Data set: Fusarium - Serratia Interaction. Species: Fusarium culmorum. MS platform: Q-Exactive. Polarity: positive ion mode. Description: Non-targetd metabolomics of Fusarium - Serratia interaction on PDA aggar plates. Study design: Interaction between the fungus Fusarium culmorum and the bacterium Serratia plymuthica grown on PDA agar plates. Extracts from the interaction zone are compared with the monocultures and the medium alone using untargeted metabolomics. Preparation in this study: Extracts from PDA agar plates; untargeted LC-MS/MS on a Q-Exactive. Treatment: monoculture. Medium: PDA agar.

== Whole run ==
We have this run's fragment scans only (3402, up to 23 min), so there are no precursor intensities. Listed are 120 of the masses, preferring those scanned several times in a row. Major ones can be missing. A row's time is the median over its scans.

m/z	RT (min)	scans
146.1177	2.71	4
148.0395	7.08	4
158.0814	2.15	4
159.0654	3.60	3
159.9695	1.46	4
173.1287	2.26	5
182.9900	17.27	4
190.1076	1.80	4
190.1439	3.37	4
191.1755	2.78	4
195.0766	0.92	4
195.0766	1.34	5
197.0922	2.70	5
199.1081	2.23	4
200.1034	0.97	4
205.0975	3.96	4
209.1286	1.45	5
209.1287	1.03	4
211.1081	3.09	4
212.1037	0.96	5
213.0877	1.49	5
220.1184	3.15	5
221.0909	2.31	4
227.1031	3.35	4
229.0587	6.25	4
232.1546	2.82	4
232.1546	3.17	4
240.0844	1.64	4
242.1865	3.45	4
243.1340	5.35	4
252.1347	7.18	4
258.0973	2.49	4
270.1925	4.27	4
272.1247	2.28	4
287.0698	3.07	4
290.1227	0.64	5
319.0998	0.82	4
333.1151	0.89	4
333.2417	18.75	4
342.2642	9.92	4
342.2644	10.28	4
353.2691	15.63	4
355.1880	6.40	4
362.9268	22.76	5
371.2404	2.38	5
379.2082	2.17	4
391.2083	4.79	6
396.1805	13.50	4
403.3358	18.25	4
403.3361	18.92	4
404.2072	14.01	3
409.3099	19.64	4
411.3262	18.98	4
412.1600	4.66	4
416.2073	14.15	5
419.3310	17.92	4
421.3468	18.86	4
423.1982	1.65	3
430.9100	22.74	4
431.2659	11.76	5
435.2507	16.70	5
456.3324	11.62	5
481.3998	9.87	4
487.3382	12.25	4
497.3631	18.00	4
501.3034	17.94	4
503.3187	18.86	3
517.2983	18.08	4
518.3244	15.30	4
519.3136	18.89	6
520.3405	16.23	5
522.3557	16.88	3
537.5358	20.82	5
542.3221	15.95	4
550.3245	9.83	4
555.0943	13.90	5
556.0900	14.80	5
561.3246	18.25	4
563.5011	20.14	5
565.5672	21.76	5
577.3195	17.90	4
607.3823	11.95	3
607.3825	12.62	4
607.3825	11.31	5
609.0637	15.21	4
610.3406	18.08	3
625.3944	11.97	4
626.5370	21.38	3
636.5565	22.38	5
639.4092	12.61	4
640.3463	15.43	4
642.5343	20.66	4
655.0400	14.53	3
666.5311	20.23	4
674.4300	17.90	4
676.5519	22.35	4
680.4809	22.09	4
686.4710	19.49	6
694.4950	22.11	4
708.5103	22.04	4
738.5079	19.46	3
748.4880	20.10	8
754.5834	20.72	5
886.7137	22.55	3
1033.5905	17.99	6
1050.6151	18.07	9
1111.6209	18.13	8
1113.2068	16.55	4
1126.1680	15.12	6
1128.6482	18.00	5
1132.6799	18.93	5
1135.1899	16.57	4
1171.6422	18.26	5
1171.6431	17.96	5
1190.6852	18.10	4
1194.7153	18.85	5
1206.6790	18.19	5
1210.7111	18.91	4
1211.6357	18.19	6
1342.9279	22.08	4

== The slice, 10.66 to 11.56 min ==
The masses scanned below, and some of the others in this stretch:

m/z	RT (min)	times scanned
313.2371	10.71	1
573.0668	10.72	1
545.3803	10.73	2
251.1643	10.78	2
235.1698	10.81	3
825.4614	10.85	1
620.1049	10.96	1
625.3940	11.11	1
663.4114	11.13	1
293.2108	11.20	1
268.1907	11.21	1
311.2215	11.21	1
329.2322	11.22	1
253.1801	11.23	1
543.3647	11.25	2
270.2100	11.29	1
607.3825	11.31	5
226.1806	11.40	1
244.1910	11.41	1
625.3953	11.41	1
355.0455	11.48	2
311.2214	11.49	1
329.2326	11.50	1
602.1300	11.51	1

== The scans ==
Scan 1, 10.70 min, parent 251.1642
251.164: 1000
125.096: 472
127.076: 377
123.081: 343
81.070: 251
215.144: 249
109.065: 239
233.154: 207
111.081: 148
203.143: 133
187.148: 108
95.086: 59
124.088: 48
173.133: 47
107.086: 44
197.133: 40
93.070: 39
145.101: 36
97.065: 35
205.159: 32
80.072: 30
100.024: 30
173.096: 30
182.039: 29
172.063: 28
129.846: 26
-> Ion C15H23O3+, likely [M+H]+ of C15H22O3; structure open.
Assigned peaks: 81.070 C6H9+ loss of C9H14O3 | 93.070 C7H9+ loss of C8H14O3 | 95.086 C7H11+ loss of C8H12O3 | 97.065 C6H9O+ loss of C9H14O2 | 107.086 C8H11+ loss of C7H12O3 | 109.065 C7H9O+ loss of C8H14O2 | 111.081 C7H11O+ loss of C8H12O2 | 123.081 C8H11O+ loss of C7H12O2 | 125.096 C8H13O+ loss of C7H10O2 | 127.076 C7H11O2+ loss of C8H12O | 145.101 C11H13+ loss of C4H10O3 | 173.096 C12H13O+ | 173.133 C13H17+ loss of C2H6O3 | 187.148 C14H19+ loss of CH2O2 + H2O | 197.133 C15H17+ loss of 3 H2O | 203.143 C14H19O+ loss of CH4O2 | 205.159 C14H21O+ loss of CH2O2 | 215.144 C15H19O+ loss of 2 H2O | 233.154 C15H21O2+ loss of H2O | 251.164 C15H23O3+ (precursor)
Structure candidates for C15H22O3 [M+H]+, most likely first: CC1=CC23OC4CC(CO)(O2)C(C)(C4)C3(C)CC1: 18% | CC1=CC(=O)C(C)(C2(C)CCC(O)C23CO3)CC1 (in silico): 14% | FS-4, CC1(O)C=CC(C)(C2(C)CC(=O)C=C2CO)CC1: 7% | none of these: 61%

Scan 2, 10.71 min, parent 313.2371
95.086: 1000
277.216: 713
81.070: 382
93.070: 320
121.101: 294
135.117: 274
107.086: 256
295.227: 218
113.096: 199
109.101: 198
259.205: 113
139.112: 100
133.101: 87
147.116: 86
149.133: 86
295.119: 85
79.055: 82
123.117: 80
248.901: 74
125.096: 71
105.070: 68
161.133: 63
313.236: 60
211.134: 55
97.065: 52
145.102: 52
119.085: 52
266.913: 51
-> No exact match. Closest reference: FA 18:2;O3 ([M+H-H2O]+ 311.2217), shifted by +2.0157 (+H2). Ion formula C18H33O4+. The formula is firmer than the structure.
Assigned peaks: 79.055 C6H7+ | 81.070 C6H9+ | 93.070 C7H9+ | 95.086 C7H11+ | 97.065 C6H9O+ | 105.070 C8H9+ | 107.086 C8H11+ | 109.101 C8H13+ | 113.096 C7H13O+ | 119.085 C9H11+ | 121.101 C9H13+ loss of C9H20O4 | 123.117 C9H15+ loss of C9H18O4 | 125.096 C8H13O+ loss of C10H20O3 | 133.101 C10H13+ | 135.117 C10H15+ loss of C8H18O4 | 139.112 C9H15O+ loss of C9H18O3 | 145.102 C11H13+ | 147.116 C11H15+ | 149.133 C11H17+ loss of C7H16O4 | 161.133 C12H17+ | 259.205 C18H27O+ loss of 3 H2O | 277.216 C18H29O2+ loss of 2 H2O | 295.227 C18H31O3+ loss of H2O | 313.236 C18H33O4+ (precursor)

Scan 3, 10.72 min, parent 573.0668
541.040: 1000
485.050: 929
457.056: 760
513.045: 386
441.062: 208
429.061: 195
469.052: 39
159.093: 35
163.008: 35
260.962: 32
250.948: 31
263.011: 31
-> The ion is C29H17O13+.
Assigned peaks: 429.061 C24H13O8+ loss of C5H4O5 | 441.062 C25H13O8+ loss of C4H4O5 | 457.056 C25H13O9+ loss of C4H4O4

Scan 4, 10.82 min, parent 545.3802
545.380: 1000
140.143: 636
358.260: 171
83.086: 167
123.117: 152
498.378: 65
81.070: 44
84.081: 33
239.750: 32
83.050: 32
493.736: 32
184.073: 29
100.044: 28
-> Tentatively CC1(C)CC(OC(=O)CCCCCCCCC(=O)OC2CC(C)(C)N(OO)C(C)(C)C2)CC(C)(C)N1OO or a related isomer (C28H52N2O8, [M+H]+).
Assigned peaks: 81.070 C6H9+ | 83.050 C5H7O+ | 83.086 C6H11+ | 84.081 C5H10N+ | 123.117 C9H15+ | 140.143 C9H18N+ | 358.260 C19H36NO5+ loss of C9H17NO3 | 545.380 C28H53N2O8+ (precursor)
Structure candidates for C28H52N2O8 [M+H]+, most likely first: CC1(C)CC(OC(=O)CCCCCCCCC(=O)OC2CC(C)(C)N(OO)C(C)(C)C2)CC(C)(C)N1OO: 27% | CC1(C)CC(C(CCCCCCCC(=O)O)(C(=O)O)C2CC(C)(C)N(OO)C(C)(C)C2)CC(C)(C)N1OO: 4% | none of these: 69%

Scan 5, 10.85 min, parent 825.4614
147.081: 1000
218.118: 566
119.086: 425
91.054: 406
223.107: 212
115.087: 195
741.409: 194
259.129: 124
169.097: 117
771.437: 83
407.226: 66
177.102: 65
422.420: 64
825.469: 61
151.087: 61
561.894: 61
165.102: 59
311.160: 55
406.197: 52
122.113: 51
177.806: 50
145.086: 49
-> Fragments with one fitting formula: 119.086 C9H11+, 115.087 C5H11N2O+, 91.054 C7H7+. Possible markers: 91.054 (benzyl or tropylium).

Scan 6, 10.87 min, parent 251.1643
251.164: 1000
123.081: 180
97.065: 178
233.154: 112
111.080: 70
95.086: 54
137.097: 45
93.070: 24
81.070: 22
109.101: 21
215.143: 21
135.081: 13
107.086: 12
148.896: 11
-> Ion C15H23O3+, likely [M+H]+ of C15H22O3; structure open.
Assigned peaks: 81.070 C6H9+ loss of C9H14O3 | 93.070 C7H9+ loss of C8H14O3 | 95.086 C7H11+ loss of C8H12O3 | 97.065 C6H9O+ loss of C9H14O2 | 107.086 C8H11+ loss of C7H12O3 | 109.101 C8H13+ loss of C7H10O3 | 111.080 C7H11O+ loss of C8H12O2 | 123.081 C8H11O+ loss of C7H12O2 | 135.081 C9H11O+ loss of C6H12O2 | 137.097 C9H13O+ loss of C6H10O2 | 215.143 C15H19O+ loss of 2 H2O | 233.154 C15H21O2+ loss of H2O | 251.164 C15H23O3+ (precursor)

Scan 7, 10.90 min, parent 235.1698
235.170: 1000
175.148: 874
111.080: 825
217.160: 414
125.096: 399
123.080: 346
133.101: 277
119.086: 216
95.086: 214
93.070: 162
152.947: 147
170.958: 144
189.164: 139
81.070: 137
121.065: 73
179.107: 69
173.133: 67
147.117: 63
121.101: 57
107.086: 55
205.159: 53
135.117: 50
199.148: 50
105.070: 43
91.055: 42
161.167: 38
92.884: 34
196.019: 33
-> The ion is C15H23O2+.
Assigned peaks: 81.070 C6H9+ loss of C9H14O2 | 91.055 C7H7+ loss of C8H16O2 | 93.070 C7H9+ loss of C8H14O2 | 95.086 C7H11+ loss of C8H12O2 | 105.070 C8H9+ loss of C7H14O2 | 107.086 C8H11+ loss of C7H12O2 | 111.080 C7H11O+ loss of C8H12O | 119.086 C9H11+ loss of C6H12O2 | 121.065 C8H9O+ loss of C7H14O | 121.101 C9H13+ loss of C6H10O2 | 123.080 C8H11O+ loss of C7H12O | 125.096 C8H13O+ loss of C7H10O | 133.101 C10H13+ loss of C5H10O2 | 135.117 C10H15+ loss of C5H8O2 | 147.117 C11H15+ loss of C4H8O2 | 173.133 C13H17+ loss of C2H6O2 | 175.148 C13H19+ loss of C2H4O2 | 179.107 C11H15O2+ loss of C4H8 | 189.164 C14H21+ loss of CH2O2 | 199.148 C15H19+ loss of 2 H2O | 205.159 C14H21O+ loss of CH2O | 217.160 C15H21O+ loss of H2O | 235.170 C15H23O2+ (precursor)

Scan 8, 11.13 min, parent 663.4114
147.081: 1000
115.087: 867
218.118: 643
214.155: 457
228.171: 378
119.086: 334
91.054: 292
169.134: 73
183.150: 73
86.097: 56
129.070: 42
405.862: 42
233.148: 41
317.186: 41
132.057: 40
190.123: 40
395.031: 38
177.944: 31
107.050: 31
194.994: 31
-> Fragments with one fitting formula: 169.134 C9H17N2O+, 119.086 C9H11+, 115.087 C5H11N2O+, 91.054 C7H7+, 86.097 C5H12N+. Possible markers: 91.054 (benzyl or tropylium).

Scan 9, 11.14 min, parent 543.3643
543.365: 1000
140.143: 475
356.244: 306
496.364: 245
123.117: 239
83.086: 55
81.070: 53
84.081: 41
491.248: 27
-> The ion is C28H51N2O8+.
Assigned peaks: 81.070 C6H9+ | 83.086 C6H11+ | 84.081 C5H10N+ | 123.117 C9H15+ | 140.143 C9H18N+ | 356.244 C19H34NO5+ loss of C9H17NO3 | 543.365 C28H51N2O8+ (precursor)

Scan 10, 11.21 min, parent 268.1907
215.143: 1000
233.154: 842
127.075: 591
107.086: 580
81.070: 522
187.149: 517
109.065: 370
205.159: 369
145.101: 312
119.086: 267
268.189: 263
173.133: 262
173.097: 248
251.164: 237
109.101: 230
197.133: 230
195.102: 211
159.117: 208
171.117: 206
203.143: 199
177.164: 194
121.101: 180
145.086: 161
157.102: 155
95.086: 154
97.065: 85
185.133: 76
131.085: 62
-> Ion C15H26NO3+, likely [M+NH4]+ of C15H22O3; structure open.
Assigned peaks: 81.070 C6H9+ loss of C9H17NO3 | 95.086 C7H11+ loss of C8H15NO3 | 97.065 C6H9O+ loss of C9H17NO2 | 107.086 C8H11+ loss of C7H15NO3 | 109.065 C7H9O+ loss of C8H17NO2 | 109.101 C8H13+ loss of C7H13NO3 | 119.086 C9H11+ loss of C6H15NO3 | 121.101 C9H13+ loss of C6H13NO3 | 127.075 C7H11O2+ loss of C8H15NO | 131.085 C10H11+ | 145.086 C7H13O3+ loss of C8H13N | 145.101 C11H13+ | 157.102 C12H13+ | 159.117 C12H15+ | 171.117 C13H15+ | 173.097 C12H13O+ | 173.133 C13H17+ | 177.164 C13H21+ loss of C2H5NO3 | 185.133 C14H17+ | 187.149 C14H19+ | 195.102 C11H15O3+ loss of C4H11N | 197.133 C15H17+ | 203.143 C14H19O+ | 205.159 C14H21O+ loss of CH5NO2 | 215.143 C15H19O+ loss of 2 H2O + NH3 | 233.154 C15H21O2+ loss of H2O + NH3 | 251.164 C15H23O3+ loss of NH3 | 268.189 C15H26NO3+ (precursor)

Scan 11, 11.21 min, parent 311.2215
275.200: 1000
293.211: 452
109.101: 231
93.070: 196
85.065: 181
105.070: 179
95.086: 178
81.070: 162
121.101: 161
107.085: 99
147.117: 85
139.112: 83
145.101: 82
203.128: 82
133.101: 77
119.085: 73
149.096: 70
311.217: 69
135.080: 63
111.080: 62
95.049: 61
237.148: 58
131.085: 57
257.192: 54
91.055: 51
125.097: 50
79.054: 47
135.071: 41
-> The ion is C18H31O4+. Class: Fatty Acyls.
Assigned peaks: 79.054 C6H7+ | 81.070 C6H9+ | 85.065 C5H9O+ | 91.055 C7H7+ | 93.070 C7H9+ | 95.049 C6H7O+ | 95.086 C7H11+ | 105.070 C8H9+ | 107.085 C8H11+ | 109.101 C8H13+ | 111.080 C7H11O+ | 119.085 C9H11+ loss of C9H20O4 | 121.101 C9H13+ loss of C9H18O4 | 125.097 C8H13O+ loss of C10H18O3 | 131.085 C10H11+ | 133.101 C10H13+ loss of C8H18O4 | 135.080 C9H11O+ loss of C9H20O3 | 139.112 C9H15O+ loss of C9H16O3 | 145.101 C11H13+ | 147.117 C11H15+ loss of C7H16O4 | 149.096 C10H13O+ loss of C8H18O3 | 203.128 C10H19O4+ loss of C8H12 | 237.148 C14H21O3+ loss of C4H10O | 275.200 C18H27O2+ loss of 2 H2O | 293.211 C18H29O3+ loss of H2O

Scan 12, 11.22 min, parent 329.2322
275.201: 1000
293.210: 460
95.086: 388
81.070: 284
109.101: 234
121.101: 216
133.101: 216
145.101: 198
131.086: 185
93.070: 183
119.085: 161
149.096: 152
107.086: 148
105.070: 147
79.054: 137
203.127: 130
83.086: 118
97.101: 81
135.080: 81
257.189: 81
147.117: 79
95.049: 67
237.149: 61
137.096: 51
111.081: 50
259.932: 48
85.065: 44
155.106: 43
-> The ion is C18H33O5+. Class: Fatty Acyls.
Assigned peaks: 79.054 C6H7+ | 81.070 C6H9+ | 83.086 C6H11+ | 85.065 C5H9O+ | 93.070 C7H9+ | 95.049 C6H7O+ | 95.086 C7H11+ | 97.101 C7H13+ | 105.070 C8H9+ | 107.086 C8H11+ | 109.101 C8H13+ | 111.081 C7H11O+ | 119.085 C9H11+ | 121.101 C9H13+ | 131.086 C10H11+ | 133.101 C10H13+ | 135.080 C9H11O+ | 137.096 C9H13O+ loss of C9H20O4 | 145.101 C11H13+ | 147.117 C11H15+ | 149.096 C10H13O+ | 155.106 C9H15O2+ loss of C9H18O3 | 203.127 C10H19O4+ loss of C8H14O | 275.201 C18H27O2+ loss of 3 H2O | 293.210 C18H29O3+ loss of 2 H2O

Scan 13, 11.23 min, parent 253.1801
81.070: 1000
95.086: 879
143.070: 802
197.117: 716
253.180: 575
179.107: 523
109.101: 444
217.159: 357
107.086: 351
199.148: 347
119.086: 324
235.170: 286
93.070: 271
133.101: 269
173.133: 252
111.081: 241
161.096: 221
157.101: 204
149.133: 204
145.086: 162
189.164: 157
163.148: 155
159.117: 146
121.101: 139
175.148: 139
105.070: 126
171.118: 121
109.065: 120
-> The ion is C15H25O3+.
Assigned peaks: 81.070 C6H9+ loss of C9H16O3 | 93.070 C7H9+ loss of C8H16O3 | 95.086 C7H11+ loss of C8H14O3 | 105.070 C8H9+ loss of C7H16O3 | 107.086 C8H11+ loss of C7H14O3 | 109.065 C7H9O+ loss of C8H16O2 | 109.101 C8H13+ loss of C7H12O3 | 111.081 C7H11O+ loss of C8H14O2 | 119.086 C9H11+ loss of C6H14O3 | 121.101 C9H13+ loss of C6H12O3 | 133.101 C10H13+ loss of C5H12O3 | 143.070 C7H11O3+ loss of C8H14 | 145.086 C7H13O3+ loss of C8H12 | 149.133 C11H17+ loss of C4H8O3 | 157.101 C12H13+ | 159.117 C12H15+ | 163.148 C12H19+ loss of C3H6O3 | 171.118 C13H15+ | 173.133 C13H17+ | 175.148 C13H19+ loss of C2H6O3 | 179.107 C11H15O2+ loss of C4H10O | 189.164 C14H21+ loss of CH2O2 + H2O | 197.117 C11H17O3+ loss of C4H8 | 199.148 C15H19+ loss of 3 H2O | 217.159 C15H21O+ loss of 2 H2O | 235.170 C15H23O2+ loss of H2O | 253.180 C15H25O3+ (precursor)

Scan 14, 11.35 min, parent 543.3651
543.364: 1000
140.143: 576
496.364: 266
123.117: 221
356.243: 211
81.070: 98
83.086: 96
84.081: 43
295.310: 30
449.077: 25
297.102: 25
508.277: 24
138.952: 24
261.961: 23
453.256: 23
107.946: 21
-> The ion is C28H51N2O8+.
Assigned peaks: 81.070 C6H9+ | 83.086 C6H11+ | 84.081 C5H10N+ | 123.117 C9H15+ | 140.143 C9H18N+ | 295.310 C19H39N2+ | 356.243 C19H34NO5+ loss of C9H17NO3 | 543.364 C28H51N2O8+ (precursor)

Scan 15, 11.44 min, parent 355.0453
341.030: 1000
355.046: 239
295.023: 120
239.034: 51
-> Ion C18H11O8+, likely [M+H]+ of C18H10O8; structure open.
Assigned peaks: 341.030 C17H9O8+ loss of CH2 | 355.046 C18H11O8+ (precursor)

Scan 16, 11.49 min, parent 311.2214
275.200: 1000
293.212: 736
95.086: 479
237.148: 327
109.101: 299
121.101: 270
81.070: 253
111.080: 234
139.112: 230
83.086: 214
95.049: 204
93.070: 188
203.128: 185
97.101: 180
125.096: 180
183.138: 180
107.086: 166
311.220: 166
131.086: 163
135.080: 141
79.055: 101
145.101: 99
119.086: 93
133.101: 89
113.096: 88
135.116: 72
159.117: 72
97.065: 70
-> The ion is C18H31O4+. Class: Fatty Acyls.
Assigned peaks: 79.055 C6H7+ | 81.070 C6H9+ | 83.086 C6H11+ | 93.070 C7H9+ | 95.049 C6H7O+ | 95.086 C7H11+ | 97.065 C6H9O+ | 97.101 C7H13+ | 107.086 C8H11+ | 109.101 C8H13+ | 111.080 C7H11O+ | 113.096 C7H13O+ loss of C11H18O3 | 119.086 C9H11+ loss of C9H20O4 | 121.101 C9H13+ loss of C9H18O4 | 125.096 C8H13O+ loss of C10H18O3 | 131.086 C10H11+ | 133.101 C10H13+ loss of C8H18O4 | 135.080 C9H11O+ loss of C9H20O3 | 135.116 C10H15+ loss of C8H16O4 | 139.112 C9H15O+ loss of C9H16O3 | 145.101 C11H13+ | 159.117 C12H15+ | 183.138 C11H19O2+ loss of C7H12O2 | 203.128 C10H19O4+ loss of C8H12 | 237.148 C14H21O3+ loss of C4H10O | 275.200 C18H27O2+ loss of 2 H2O | 293.212 C18H29O3+ loss of H2O | 311.220 C18H31O4+ (precursor)

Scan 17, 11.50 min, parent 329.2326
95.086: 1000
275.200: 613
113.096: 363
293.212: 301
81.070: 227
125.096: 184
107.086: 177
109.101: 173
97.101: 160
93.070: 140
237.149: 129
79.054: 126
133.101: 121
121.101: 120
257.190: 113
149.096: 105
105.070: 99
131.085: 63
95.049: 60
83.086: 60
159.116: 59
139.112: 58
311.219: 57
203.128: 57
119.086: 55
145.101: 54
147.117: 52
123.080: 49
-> The ion is C18H33O5+.
Assigned peaks: 79.054 C6H7+ | 81.070 C6H9+ | 83.086 C6H11+ | 93.070 C7H9+ | 95.049 C6H7O+ | 95.086 C7H11+ | 97.101 C7H13+ | 105.070 C8H9+ | 107.086 C8H11+ | 109.101 C8H13+ | 113.096 C7H13O+ | 119.086 C9H11+ | 121.101 C9H13+ | 123.080 C8H11O+ | 125.096 C8H13O+ | 131.085 C10H11+ | 133.101 C10H13+ | 139.112 C9H15O+ loss of C9H18O4 | 145.101 C11H13+ | 147.117 C11H15+ | 149.096 C10H13O+ | 159.116 C12H15+ | 203.128 C10H19O4+ loss of C8H14O | 257.190 C18H25O+ | 275.200 C18H27O2+ loss of 3 H2O | 293.212 C18H29O3+ loss of 2 H2O

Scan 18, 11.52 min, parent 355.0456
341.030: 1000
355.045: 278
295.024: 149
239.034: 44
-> Ion C18H11O8+, likely [M+H]+ of C18H10O8; structure open.
Assigned peaks: 341.030 C17H9O8+ loss of CH2 | 355.045 C18H11O8+ (precursor)

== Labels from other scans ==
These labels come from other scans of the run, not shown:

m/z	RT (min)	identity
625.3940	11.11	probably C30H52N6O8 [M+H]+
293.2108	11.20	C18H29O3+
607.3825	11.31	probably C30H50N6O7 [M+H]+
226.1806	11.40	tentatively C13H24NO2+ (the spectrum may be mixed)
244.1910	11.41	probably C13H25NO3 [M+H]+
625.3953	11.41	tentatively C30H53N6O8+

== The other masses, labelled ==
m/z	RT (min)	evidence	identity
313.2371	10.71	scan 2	C18H33O4+
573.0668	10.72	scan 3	C29H17O13+
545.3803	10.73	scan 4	tentatively CC1(C)CC(OC(=O)CCCCCCCCC(=O)OC2CC(C)(C)N(OO)C(C)(C)C2)CC(C)(C)N1OO or an isomer, C28H52N2O8 [M+H]+
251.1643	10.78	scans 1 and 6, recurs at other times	probably C15H22O3 [M+H]+ (perhaps background, or a peak's tail)
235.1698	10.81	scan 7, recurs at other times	C15H23O2+ (perhaps background, or a peak's tail)
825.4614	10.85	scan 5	no label
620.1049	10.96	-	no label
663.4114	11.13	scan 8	no label
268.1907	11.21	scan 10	probably C15H22O3 [M+NH4]+
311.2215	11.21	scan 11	C18H31O4+
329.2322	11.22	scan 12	C18H33O5+
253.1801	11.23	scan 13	C15H25O3+
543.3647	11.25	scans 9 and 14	C28H51N2O8+
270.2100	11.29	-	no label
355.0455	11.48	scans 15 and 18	probably C18H10O8 [M+H]+
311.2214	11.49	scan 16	C18H31O4+
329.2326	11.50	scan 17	C18H33O5+
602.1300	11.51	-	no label